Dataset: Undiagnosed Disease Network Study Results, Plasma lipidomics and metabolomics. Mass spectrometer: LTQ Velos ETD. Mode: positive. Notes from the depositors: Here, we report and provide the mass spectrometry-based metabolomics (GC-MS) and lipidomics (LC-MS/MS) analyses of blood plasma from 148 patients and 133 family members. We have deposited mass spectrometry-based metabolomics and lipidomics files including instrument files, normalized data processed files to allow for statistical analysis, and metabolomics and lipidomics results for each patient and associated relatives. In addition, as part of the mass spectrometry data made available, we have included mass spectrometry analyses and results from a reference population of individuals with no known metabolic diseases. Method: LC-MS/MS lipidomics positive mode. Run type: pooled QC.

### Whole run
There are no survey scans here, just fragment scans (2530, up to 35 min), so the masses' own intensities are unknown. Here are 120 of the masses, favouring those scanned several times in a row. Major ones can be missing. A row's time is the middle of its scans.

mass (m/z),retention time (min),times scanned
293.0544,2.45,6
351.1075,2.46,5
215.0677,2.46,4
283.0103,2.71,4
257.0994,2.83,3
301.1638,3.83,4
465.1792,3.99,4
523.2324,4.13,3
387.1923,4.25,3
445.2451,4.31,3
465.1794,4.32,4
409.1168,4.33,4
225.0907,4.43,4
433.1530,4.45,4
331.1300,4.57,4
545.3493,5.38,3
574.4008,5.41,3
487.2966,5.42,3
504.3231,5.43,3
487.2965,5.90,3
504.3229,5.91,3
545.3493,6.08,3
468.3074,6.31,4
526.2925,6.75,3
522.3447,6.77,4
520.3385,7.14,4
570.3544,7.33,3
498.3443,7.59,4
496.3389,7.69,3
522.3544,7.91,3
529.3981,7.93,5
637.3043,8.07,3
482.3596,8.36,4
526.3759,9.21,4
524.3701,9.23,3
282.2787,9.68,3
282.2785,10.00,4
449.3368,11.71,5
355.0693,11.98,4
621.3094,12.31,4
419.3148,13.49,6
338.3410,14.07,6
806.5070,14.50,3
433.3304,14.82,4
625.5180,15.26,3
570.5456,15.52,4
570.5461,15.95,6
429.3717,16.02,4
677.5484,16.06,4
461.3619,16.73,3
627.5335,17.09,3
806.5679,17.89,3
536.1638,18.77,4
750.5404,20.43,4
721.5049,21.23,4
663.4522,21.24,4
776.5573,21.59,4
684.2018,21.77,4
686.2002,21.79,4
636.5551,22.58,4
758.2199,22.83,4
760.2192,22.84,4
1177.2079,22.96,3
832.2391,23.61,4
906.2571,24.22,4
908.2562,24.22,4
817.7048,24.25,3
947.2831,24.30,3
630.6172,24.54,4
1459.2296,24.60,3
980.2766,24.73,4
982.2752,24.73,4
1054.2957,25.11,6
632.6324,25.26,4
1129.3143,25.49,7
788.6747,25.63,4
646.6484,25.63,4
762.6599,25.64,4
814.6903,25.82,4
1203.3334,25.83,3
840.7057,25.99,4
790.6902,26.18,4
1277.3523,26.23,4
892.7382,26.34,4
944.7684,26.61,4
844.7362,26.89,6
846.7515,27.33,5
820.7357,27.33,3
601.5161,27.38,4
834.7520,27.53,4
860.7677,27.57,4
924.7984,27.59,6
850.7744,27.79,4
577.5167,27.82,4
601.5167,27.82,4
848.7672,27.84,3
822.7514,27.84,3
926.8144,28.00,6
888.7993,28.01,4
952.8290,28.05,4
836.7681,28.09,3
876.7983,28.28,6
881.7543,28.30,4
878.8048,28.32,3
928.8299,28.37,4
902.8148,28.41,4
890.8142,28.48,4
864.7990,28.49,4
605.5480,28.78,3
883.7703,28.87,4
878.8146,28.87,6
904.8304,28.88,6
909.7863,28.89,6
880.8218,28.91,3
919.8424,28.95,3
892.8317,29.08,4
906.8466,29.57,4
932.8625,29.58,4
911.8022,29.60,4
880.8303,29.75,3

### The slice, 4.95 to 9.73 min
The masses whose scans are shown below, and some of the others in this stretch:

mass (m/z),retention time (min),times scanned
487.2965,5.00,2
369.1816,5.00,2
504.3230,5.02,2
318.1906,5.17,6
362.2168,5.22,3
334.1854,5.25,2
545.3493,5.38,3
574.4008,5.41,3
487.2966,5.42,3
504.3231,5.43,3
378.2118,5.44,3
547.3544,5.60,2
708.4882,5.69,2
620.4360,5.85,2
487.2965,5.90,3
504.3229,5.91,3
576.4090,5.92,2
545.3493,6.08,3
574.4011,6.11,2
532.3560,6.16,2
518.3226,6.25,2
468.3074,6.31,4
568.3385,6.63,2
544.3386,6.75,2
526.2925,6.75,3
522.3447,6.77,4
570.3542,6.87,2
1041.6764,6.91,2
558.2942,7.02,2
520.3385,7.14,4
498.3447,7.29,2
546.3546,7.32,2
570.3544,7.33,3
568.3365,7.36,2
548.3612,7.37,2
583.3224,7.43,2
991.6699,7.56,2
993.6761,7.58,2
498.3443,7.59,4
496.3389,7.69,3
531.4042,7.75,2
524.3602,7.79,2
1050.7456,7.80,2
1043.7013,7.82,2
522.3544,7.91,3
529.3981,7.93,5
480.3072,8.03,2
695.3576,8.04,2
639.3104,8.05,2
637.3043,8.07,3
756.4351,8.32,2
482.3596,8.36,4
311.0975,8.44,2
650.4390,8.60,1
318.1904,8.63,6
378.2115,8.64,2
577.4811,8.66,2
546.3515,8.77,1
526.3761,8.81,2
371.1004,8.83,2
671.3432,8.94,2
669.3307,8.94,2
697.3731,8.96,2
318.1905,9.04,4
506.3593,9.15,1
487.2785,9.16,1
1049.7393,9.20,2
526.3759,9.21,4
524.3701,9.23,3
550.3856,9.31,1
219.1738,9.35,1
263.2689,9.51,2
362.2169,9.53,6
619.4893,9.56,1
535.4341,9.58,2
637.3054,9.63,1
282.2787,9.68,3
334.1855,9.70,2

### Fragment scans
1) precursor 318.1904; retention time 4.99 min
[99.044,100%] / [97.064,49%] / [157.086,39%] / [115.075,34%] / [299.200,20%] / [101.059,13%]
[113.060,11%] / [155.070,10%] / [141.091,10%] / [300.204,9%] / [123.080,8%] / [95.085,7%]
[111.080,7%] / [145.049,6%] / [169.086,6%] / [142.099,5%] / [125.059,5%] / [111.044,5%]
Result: Likely formula C15H24O6 ([M+NH4]+, ion C15H28NO6+). (p = 0.86).
Structure candidates for C15H24O6 [M+NH4]+, most likely first:
  CC=COC1C(C2COC(C)(C)O2)OC2OC(C)(C)OC21: 11%
  none of these: 89%
Annotated peaks:
  95.085 C7H11+
  97.064 C6H9O+
  99.044 C5H7O2+
  101.059 C5H9O2+
  111.044 C6H7O2+
  111.080 C7H11O+
  113.060 C6H9O2+
  115.075 C6H11O2+
  123.080 C8H11O+
  125.059 C7H9O2+
  141.091 C8H13O2+
  145.049 C6H9O4+
  155.070 C8H11O3+
  157.086 C8H13O3+
  169.086 C9H13O3+

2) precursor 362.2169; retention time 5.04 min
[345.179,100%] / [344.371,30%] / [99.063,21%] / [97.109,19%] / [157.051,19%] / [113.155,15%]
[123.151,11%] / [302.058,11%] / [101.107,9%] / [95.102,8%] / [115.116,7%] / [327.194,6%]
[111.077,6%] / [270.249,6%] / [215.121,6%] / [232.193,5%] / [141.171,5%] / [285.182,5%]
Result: The ion is C17H32NO7+. This scan alone may not settle the call.

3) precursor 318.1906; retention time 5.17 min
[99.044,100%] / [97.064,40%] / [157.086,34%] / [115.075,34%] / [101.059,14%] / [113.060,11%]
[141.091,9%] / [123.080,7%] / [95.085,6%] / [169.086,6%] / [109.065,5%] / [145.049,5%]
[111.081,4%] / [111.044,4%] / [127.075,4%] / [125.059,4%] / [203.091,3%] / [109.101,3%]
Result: Likely formula C15H24O6 ([M+NH4]+, ion C15H28NO6+). (p = 0.87).
Structure candidates for C15H24O6 [M+NH4]+, most likely first:
  CC=COC1C(C2COC(C)(C)O2)OC2OC(C)(C)OC21: 11%
  none of these: 89%
Annotated peaks:
  95.085 C7H11+
  97.064 C6H9O+
  99.044 C5H7O2+
  101.059 C5H9O2+
  109.065 C7H9O+
  111.044 C6H7O2+
  111.081 C7H11O+
  113.060 C6H9O2+
  115.075 C6H11O2+
  123.080 C8H11O+
  125.059 C7H9O2+
  127.075 C7H11O2+
  141.091 C8H13O2+
  145.049 C6H9O4+
  157.086 C8H13O3+
  169.086 C9H13O3+

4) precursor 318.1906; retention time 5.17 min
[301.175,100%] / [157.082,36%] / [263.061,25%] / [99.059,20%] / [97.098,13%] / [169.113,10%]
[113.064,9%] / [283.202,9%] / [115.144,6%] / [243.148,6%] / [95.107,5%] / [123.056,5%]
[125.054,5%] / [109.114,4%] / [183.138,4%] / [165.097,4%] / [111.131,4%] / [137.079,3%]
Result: The ion is C15H28NO6+. This scan alone may not settle the call. Some main peaks are unassigned, so the spectrum may be mixed.

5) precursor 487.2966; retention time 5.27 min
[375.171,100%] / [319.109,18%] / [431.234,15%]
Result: [M+H]+ of C29H43O4P; best candidate, uncertain: CC(C)(C)c1cc2c(c(C(C)(C)C)c1)OP(=O)(O)Oc1c(cc(C(C)(C)C)cc1C(C)(C)C)C2. (p = 0.54).
Structure candidates for C29H43O4P [M+H]+, most likely first:
  CC(C)(C)c1cc2c(c(C(C)(C)C)c1)OP(=O)(O)Oc1c(cc(C(C)(C)C)cc1C(C)(C)C)C2: 54%
  CC(C)(C)c1ccc2c(C(C)(C)C)c1Cc1c(C(C)(C)C)ccc(c1C(C)(C)C)OP(=O)(O)O2: 4%
  COP1(=O)Oc2c(cc(C(C)(C)C)cc2C(C)(C)C)-c2cc(C(C)(C)C)cc(C(C)(C)C)c2O1: 4%
  CC(C)(C)c1cc2c(c(C(C)(C)C)c1)Cc1c(cc(C(C)(C)C)cc1C(C)(C)C)OP(=O)(O)O2: 4%
  none of these: 34%
Annotated peaks:
  319.109 C17H20O4P+
  375.171 C21H28O4P+
  431.234 C25H36O4P+ loss of C4H8

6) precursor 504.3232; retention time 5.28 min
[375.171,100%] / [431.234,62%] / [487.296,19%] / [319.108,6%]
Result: Elutes with scan 5, and the two masses fit one molecule, C29H43O4P, as [M+H]+ there and [M+NH4]+ here. That would make the ion C29H47NO4P+.
Structure candidates for C29H43O4P [M+NH4]+, most likely first:
  CC(C)(C)c1cc2c(c(C(C)(C)C)c1)OP(=O)(O)Oc1c(cc(C(C)(C)C)cc1C(C)(C)C)C2: 47%
  none of these: 53%
Annotated peaks:
  319.108 C17H20O4P+
  375.171 C21H28O4P+
  431.234 C25H36O4P+ loss of C4H11N
  487.296 C29H44O4P+ loss of NH3

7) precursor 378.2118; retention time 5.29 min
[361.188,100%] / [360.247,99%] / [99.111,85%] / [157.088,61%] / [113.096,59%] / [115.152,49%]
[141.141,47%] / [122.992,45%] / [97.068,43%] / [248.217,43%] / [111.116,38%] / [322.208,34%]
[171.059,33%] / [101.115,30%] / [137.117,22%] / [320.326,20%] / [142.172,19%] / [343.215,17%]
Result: Tentative composition C17H32NO8+. This scan alone may not settle the call.

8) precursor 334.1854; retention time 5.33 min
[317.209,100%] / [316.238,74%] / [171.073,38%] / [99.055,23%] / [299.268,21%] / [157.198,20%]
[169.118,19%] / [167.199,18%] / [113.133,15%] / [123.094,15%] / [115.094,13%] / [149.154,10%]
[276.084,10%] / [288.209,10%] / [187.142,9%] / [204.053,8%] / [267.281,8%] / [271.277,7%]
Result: The ion is C15H28NO7+. This scan alone may not settle the call. Some main peaks are unassigned, so the spectrum may be mixed.

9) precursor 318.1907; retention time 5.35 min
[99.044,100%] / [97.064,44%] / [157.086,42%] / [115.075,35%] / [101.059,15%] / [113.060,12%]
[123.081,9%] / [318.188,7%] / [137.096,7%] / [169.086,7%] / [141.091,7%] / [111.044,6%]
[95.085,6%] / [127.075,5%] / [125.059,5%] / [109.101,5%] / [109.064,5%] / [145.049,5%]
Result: Likely formula C15H24O6 ([M+NH4]+, ion C15H28NO6+). (p = 0.87).
Structure candidates for C15H24O6 [M+NH4]+, most likely first:
  CC=COC1C(C2COC(C)(C)O2)OC2OC(C)(C)OC21: 11%
  none of these: 89%
Annotated peaks:
  95.085 C7H11+
  97.064 C6H9O+
  99.044 C5H7O2+
  101.059 C5H9O2+
  109.064 C7H9O+
  109.101 C8H13+
  111.044 C6H7O2+
  113.060 C6H9O2+
  115.075 C6H11O2+
  123.081 C8H11O+
  125.059 C7H9O2+
  127.075 C7H11O2+
  137.096 C9H13O+
  141.091 C8H13O2+
  145.049 C6H9O4+
  157.086 C8H13O3+
  169.086 C9H13O3+
  318.188 C15H28NO6+ (precursor)

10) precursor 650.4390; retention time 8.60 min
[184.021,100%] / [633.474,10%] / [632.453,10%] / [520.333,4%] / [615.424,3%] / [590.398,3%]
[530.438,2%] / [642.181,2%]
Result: Tentative composition C33H65NO9P+. This scan alone may not settle the call.

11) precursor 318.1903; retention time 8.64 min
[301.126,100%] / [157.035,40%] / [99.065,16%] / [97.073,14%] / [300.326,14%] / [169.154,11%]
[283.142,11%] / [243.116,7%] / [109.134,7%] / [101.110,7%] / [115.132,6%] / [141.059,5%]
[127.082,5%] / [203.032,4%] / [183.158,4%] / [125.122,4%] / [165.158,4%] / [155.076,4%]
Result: Tentative composition C15H28NO6+. This scan alone may not settle the call.

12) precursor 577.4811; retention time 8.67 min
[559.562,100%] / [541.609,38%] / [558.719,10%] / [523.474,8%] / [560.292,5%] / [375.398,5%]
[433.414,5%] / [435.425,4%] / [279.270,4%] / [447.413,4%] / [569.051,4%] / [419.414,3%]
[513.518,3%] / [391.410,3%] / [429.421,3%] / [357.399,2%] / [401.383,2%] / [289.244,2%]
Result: The ion is C36H65O5+. This scan alone may not settle the call. Some main peaks are unassigned, so the spectrum may be mixed.

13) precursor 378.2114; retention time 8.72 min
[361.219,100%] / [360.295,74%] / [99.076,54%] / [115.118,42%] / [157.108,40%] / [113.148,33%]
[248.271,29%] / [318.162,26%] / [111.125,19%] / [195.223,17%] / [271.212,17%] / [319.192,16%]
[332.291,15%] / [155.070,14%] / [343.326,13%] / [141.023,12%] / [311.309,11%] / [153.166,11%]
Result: Tentative composition C17H32NO8+. This scan alone may not settle the call.

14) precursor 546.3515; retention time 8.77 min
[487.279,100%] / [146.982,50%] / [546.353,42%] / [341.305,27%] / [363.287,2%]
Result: Likely the lipid LPC 18:0 (C26H54NO7P, [M+Na]+). (p = 0.74).
Annotated peaks:
  146.982 C2H5NaO4P+
  341.305 C21H41O3+
  487.279 C23H45NaO7P+ loss of C3H9N
  546.353 C26H54NNaO7P+ (precursor)

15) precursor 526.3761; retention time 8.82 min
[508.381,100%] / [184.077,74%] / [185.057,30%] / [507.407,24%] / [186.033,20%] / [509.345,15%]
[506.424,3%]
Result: Tentative composition C26H55NO7P+. The selected precursor is its M+2 isotope peak.

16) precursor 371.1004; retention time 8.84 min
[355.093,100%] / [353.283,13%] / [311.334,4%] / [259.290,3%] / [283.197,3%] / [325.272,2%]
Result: Reads as siloxane background ion. This scan alone may not settle the call. (p = 0.93)

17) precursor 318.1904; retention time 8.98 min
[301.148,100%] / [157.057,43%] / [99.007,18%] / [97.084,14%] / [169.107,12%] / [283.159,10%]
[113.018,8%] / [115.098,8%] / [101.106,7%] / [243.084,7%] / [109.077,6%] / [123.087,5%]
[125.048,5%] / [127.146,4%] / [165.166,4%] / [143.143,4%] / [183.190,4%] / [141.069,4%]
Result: The ion is C15H28NO6+. This scan alone may not settle the call. Some main peaks are unassigned, so the spectrum may be mixed.

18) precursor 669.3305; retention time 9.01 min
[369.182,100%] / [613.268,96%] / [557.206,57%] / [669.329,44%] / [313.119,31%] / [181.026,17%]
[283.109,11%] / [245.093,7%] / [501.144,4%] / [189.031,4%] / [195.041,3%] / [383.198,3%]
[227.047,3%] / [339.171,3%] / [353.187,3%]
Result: Mass differences fit C4H8 to 613.268. Formula candidates: C41H46N2NaO5+ 0.11.

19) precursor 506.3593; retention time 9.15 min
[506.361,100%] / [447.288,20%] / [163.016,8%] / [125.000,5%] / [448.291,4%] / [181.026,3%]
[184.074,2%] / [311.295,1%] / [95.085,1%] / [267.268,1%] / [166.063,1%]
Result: Lipid LPC O-18:2 (C26H52NO6P, [M+H]+), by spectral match. Double-bond position and branching are not determined.
Annotated peaks:
  125.000 C2H6O4P+
  163.016 C5H8O4P+
  181.026 C5H10O5P+
  184.074 C5H15NO4P+
  447.288 C23H44O6P+ loss of C3H9N
  506.361 C26H53NO6P+ (precursor)

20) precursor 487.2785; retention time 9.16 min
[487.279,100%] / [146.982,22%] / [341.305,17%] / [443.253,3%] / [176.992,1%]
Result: Likely formula C23H45O7P ([M+Na]+, ion C23H45NaO7P+). (p = 0.90). Likely class: Glycerophospholipids.
Structure candidates for C23H45O7P [M+Na]+, most likely first:
  CCCCCCCCCCCCCCCCCC(=O)OCC(O)COP1(=O)OCCO1 (in silico): 19%
  none of these: 81%
Annotated peaks:
  146.982 C2H5NaO4P+
  341.305 C21H41O3+
  443.253 C21H41NaO6P+ loss of C2H4O
  487.279 C23H45NaO7P+ (precursor)

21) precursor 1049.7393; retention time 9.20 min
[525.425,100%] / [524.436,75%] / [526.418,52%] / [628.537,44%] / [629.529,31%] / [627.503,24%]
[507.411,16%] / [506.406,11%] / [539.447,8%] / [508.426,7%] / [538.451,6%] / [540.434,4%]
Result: The ion is C52H109N2O14P2+. The selected precursor is its M+2 isotope peak.

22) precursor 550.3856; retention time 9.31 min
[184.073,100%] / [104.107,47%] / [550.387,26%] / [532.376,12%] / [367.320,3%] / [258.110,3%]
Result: lysophosphatidylcholine; LPC 20:1; C28H56NO7P; [M+H]+.
Annotated peaks:
  104.107 C5H14NO+
  184.073 C5H15NO4P+
  532.376 C28H55NO6P+ loss of H2O
  550.387 C28H57NO7P+ (precursor)

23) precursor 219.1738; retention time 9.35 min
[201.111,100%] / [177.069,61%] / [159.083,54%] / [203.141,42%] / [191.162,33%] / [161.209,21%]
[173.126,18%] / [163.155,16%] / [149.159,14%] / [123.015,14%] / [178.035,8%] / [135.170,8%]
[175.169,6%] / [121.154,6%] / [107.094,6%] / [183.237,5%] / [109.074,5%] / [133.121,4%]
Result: The ion is C15H23O+. This scan alone may not settle the call.

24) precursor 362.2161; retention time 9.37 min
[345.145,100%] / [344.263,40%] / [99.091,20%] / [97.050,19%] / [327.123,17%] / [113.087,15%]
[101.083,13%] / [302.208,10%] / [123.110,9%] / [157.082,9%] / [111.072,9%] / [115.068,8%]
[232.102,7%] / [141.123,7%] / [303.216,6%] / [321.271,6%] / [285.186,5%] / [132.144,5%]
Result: The ion is C17H32NO7+. This scan alone may not settle the call.

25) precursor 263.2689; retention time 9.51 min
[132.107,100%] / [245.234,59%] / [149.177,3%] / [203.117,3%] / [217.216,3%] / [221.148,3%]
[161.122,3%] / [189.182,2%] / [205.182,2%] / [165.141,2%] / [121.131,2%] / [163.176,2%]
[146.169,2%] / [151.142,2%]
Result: Tentative composition C14H35N2O2+. This scan alone may not settle the call. Some main peaks are unassigned, so the spectrum may be mixed.

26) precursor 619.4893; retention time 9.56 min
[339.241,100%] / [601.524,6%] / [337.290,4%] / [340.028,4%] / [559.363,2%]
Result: Tentative composition C36H68NaO6+. This scan alone may not settle the call.

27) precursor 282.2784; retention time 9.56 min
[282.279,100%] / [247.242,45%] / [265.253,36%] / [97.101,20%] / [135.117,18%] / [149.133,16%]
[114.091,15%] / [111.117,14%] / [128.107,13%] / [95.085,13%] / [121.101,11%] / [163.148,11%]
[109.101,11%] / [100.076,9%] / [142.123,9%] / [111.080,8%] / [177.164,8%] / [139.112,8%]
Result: A weak lead: FA 18:1 amide, C18H35NO, [M+H]+. (p = 0.50).
Annotated peaks:
  95.085 C7H11+
  97.101 C7H13+
  100.076 C5H10NO+
  109.101 C8H13+
  111.080 C7H11O+
  111.117 C8H15+
  114.091 C6H12NO+
  121.101 C9H13+
  128.107 C7H14NO+
  135.117 C10H15+
  139.112 C9H15O+
  142.123 C8H16NO+
  149.133 C11H17+
  247.242 C18H31+ loss of H2O + NH3
  265.253 C18H33O+ loss of NH3
  282.279 C18H36NO+ (precursor)

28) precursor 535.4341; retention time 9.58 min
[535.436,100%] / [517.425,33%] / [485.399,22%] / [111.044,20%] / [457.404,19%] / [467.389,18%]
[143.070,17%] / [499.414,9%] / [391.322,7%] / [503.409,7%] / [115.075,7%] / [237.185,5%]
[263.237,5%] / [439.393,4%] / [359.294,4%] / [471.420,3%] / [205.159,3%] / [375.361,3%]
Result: Tentative composition C33H59O5+. (p = 0.75).
Annotated peaks:
  111.044 C6H7O2+
  115.075 C6H11O2+
  143.070 C7H11O3+
  205.159 C14H21O+
  237.185 C15H25O2+
  263.237 C18H31O+
  359.294 C24H39O2+
  375.361 C26H47O+
  439.393 C31H51O+
  457.404 C31H53O2+ loss of C2H6O3
  467.389 C32H51O2+
  471.420 C32H55O2+ loss of CH2O2 + H2O
  485.399 C32H53O3+
  499.414 C33H55O3+ loss of 2 H2O
  503.409 C32H55O4+ loss of CH4O
  517.425 C33H57O4+ loss of H2O
  535.436 C33H59O5+ (precursor)

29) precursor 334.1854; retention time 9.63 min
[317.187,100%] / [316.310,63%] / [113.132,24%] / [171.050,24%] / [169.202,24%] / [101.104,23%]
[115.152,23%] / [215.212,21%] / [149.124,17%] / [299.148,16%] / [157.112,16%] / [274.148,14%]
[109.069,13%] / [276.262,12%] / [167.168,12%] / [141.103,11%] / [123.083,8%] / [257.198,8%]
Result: The ion is C15H28NO7+. This scan alone may not settle the call.

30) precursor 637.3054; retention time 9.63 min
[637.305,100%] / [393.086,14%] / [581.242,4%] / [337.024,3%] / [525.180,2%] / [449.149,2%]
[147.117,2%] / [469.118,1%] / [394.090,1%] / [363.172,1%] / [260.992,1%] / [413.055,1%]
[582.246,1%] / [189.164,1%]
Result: Tentative composition C33H51O8P2+. This scan alone may not settle the call. (p = 0.58).
Structure candidates for C33H50O8P2 [M+H]+, most likely first:
  CC(C)(C)c1ccc(OP2(=O)OCC3(CO2)COP(=O)(Oc2ccc(C(C)(C)C)cc2C(C)(C)C)OC3)c(C(C)(C)C)c1: 34%
  none of these: 66%
Annotated peaks:
  147.117 C11H15+
  260.992 C5H11O8P2+
  337.024 C11H15O8P2+
  363.172 C20H28O4P+
  393.086 C15H23O8P2+
  413.055 C17H19O8P2+
  449.149 C19H31O8P2+
  469.118 C21H27O8P2+
  525.180 C25H35O8P2+
  581.242 C29H43O8P2+ loss of C4H8
  637.305 C33H51O8P2+ (precursor)

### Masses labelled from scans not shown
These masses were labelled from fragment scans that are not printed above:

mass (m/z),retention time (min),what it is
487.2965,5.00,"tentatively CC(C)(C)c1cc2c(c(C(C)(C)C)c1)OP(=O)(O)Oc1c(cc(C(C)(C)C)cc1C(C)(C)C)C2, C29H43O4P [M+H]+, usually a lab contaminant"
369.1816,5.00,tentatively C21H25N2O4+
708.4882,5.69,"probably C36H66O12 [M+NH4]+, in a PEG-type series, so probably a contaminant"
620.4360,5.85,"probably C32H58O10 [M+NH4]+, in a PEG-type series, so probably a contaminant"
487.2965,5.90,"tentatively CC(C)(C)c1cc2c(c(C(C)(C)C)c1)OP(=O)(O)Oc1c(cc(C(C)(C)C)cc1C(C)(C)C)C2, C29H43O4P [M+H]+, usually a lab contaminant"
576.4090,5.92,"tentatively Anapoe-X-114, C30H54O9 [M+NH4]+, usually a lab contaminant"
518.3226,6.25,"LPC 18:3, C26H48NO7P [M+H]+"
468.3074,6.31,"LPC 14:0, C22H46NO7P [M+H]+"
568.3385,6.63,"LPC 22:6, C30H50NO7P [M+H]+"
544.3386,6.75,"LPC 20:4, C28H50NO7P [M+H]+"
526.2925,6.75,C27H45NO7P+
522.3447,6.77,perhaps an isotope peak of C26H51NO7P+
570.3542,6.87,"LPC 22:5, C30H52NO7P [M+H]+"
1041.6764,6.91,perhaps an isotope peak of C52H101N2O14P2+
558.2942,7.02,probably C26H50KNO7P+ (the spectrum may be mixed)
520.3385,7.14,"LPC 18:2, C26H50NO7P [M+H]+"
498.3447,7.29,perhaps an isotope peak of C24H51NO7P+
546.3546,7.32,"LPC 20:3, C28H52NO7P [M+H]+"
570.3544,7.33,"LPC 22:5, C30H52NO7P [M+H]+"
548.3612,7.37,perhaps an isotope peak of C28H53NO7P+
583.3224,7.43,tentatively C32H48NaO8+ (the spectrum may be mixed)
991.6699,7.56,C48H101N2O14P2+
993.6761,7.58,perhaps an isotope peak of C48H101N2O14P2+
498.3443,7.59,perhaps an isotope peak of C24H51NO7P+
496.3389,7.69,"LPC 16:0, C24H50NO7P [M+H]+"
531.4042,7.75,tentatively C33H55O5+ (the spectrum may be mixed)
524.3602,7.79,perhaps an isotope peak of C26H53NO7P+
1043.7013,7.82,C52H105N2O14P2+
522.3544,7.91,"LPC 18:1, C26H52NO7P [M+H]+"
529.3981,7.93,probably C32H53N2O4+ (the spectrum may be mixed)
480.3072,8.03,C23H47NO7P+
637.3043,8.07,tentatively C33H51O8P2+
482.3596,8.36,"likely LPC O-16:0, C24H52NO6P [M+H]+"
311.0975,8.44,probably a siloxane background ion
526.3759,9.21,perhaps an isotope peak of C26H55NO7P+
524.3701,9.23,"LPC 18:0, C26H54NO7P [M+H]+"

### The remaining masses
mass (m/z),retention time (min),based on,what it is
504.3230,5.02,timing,"probably [M+NH4]+ of the molecule that gives 487.2965 (C29H43O4P), usually a lab contaminant"
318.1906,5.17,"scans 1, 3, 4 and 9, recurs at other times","probably C15H24O6 [M+NH4]+ (perhaps background, or a peak's tail)"
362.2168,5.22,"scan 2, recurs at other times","probably C17H32NO7+ (perhaps background, or a peak's tail)"
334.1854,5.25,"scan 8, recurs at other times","probably C15H28NO7+ (the spectrum may be mixed) (perhaps background, or a peak's tail)"
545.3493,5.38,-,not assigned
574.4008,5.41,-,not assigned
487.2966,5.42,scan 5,"tentatively CC(C)(C)c1cc2c(c(C(C)(C)C)c1)OP(=O)(O)Oc1c(cc(C(C)(C)C)cc1C(C)(C)C)C2, C29H43O4P [M+H]+, usually a lab contaminant"
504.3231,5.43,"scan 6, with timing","probably [M+NH4]+ of the molecule that gives 487.2966 (C29H43O4P), usually a lab contaminant"
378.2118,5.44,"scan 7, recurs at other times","tentatively C17H32NO8+ (perhaps background, or a peak's tail)"
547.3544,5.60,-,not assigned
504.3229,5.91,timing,"probably [M+NH4]+ of the molecule that gives 487.2965 (C29H43O4P), usually a lab contaminant"
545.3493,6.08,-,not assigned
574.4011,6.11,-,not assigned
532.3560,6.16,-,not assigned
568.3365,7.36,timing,probably [M+Na]+ of the molecule that gives 546.3546 (LPC 20:3)
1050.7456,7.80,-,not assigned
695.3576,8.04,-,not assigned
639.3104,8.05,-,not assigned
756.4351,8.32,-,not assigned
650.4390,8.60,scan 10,tentatively C33H65NO9P+
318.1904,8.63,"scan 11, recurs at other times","tentatively C15H28NO6+ (perhaps background, or a peak's tail)"
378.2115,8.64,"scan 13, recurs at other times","tentatively C17H32NO8+ (perhaps background, or a peak's tail)"
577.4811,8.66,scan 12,probably C36H65O5+ (the spectrum may be mixed)
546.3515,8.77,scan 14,"likely LPC 18:0, C26H54NO7P [M+Na]+"
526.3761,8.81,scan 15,perhaps an isotope peak of C26H55NO7P+
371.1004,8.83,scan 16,probably a siloxane background ion
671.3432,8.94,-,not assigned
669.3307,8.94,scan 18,not assigned
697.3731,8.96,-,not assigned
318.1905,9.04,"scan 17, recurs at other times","probably C15H28NO6+ (the spectrum may be mixed) (perhaps background, or a peak's tail)"
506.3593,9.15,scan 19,"putatively LPC O-18:2, C26H52NO6P [M+H]+"
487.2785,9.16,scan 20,probably C23H45O7P [M+Na]+
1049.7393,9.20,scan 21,perhaps an isotope peak of C52H109N2O14P2+
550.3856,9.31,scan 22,"LPC 20:1, C28H56NO7P [M+H]+"
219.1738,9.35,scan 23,probably C15H23O+
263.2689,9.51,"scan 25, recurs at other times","tentatively C14H35N2O2+ (the spectrum may be mixed) (perhaps background, or a peak's tail)"
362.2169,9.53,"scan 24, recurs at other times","probably C17H32NO7+ (perhaps background, or a peak's tail)"
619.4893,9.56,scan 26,tentatively C36H68NaO6+
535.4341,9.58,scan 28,tentatively C33H59O5+
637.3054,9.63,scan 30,tentatively C33H51O8P2+
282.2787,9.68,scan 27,"tentatively FA 18:1 amide, C18H35NO [M+H]+, usually a lab contaminant"
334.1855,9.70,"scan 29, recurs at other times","probably C15H28NO7+ (perhaps background, or a peak's tail)"

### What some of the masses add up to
- At 5.00 min, 2 masses probably come from one molecule, tentatively CC(C)(C)c1cc2c(c(C(C)(C)C)c1)OP(=O)(O)Oc1c(cc(C(C)(C)C)cc1C(C)(C)C)C2 (C29H43O4P), usually a lab contaminant: 487.2965 [M+H]+ and 504.3230 [M+NH4]+.
- At 5.42 min, 2 masses probably come from one molecule, tentatively CC(C)(C)c1cc2c(c(C(C)(C)C)c1)OP(=O)(O)Oc1c(cc(C(C)(C)C)cc1C(C)(C)C)C2 (C29H43O4P), usually a lab contaminant: 487.2966 [M+H]+ and 504.3231 [M+NH4]+.
- At 5.90 min, 2 masses probably come from one molecule, tentatively CC(C)(C)c1cc2c(c(C(C)(C)C)c1)OP(=O)(O)Oc1c(cc(C(C)(C)C)cc1C(C)(C)C)C2 (C29H43O4P), usually a lab contaminant: 487.2965 [M+H]+ and 504.3229 [M+NH4]+.
- At 7.32 min, 2 masses probably come from one molecule, LPC 20:3 (C28H52NO7P): 546.3546 [M+H]+ and 568.3365 [M+Na]+.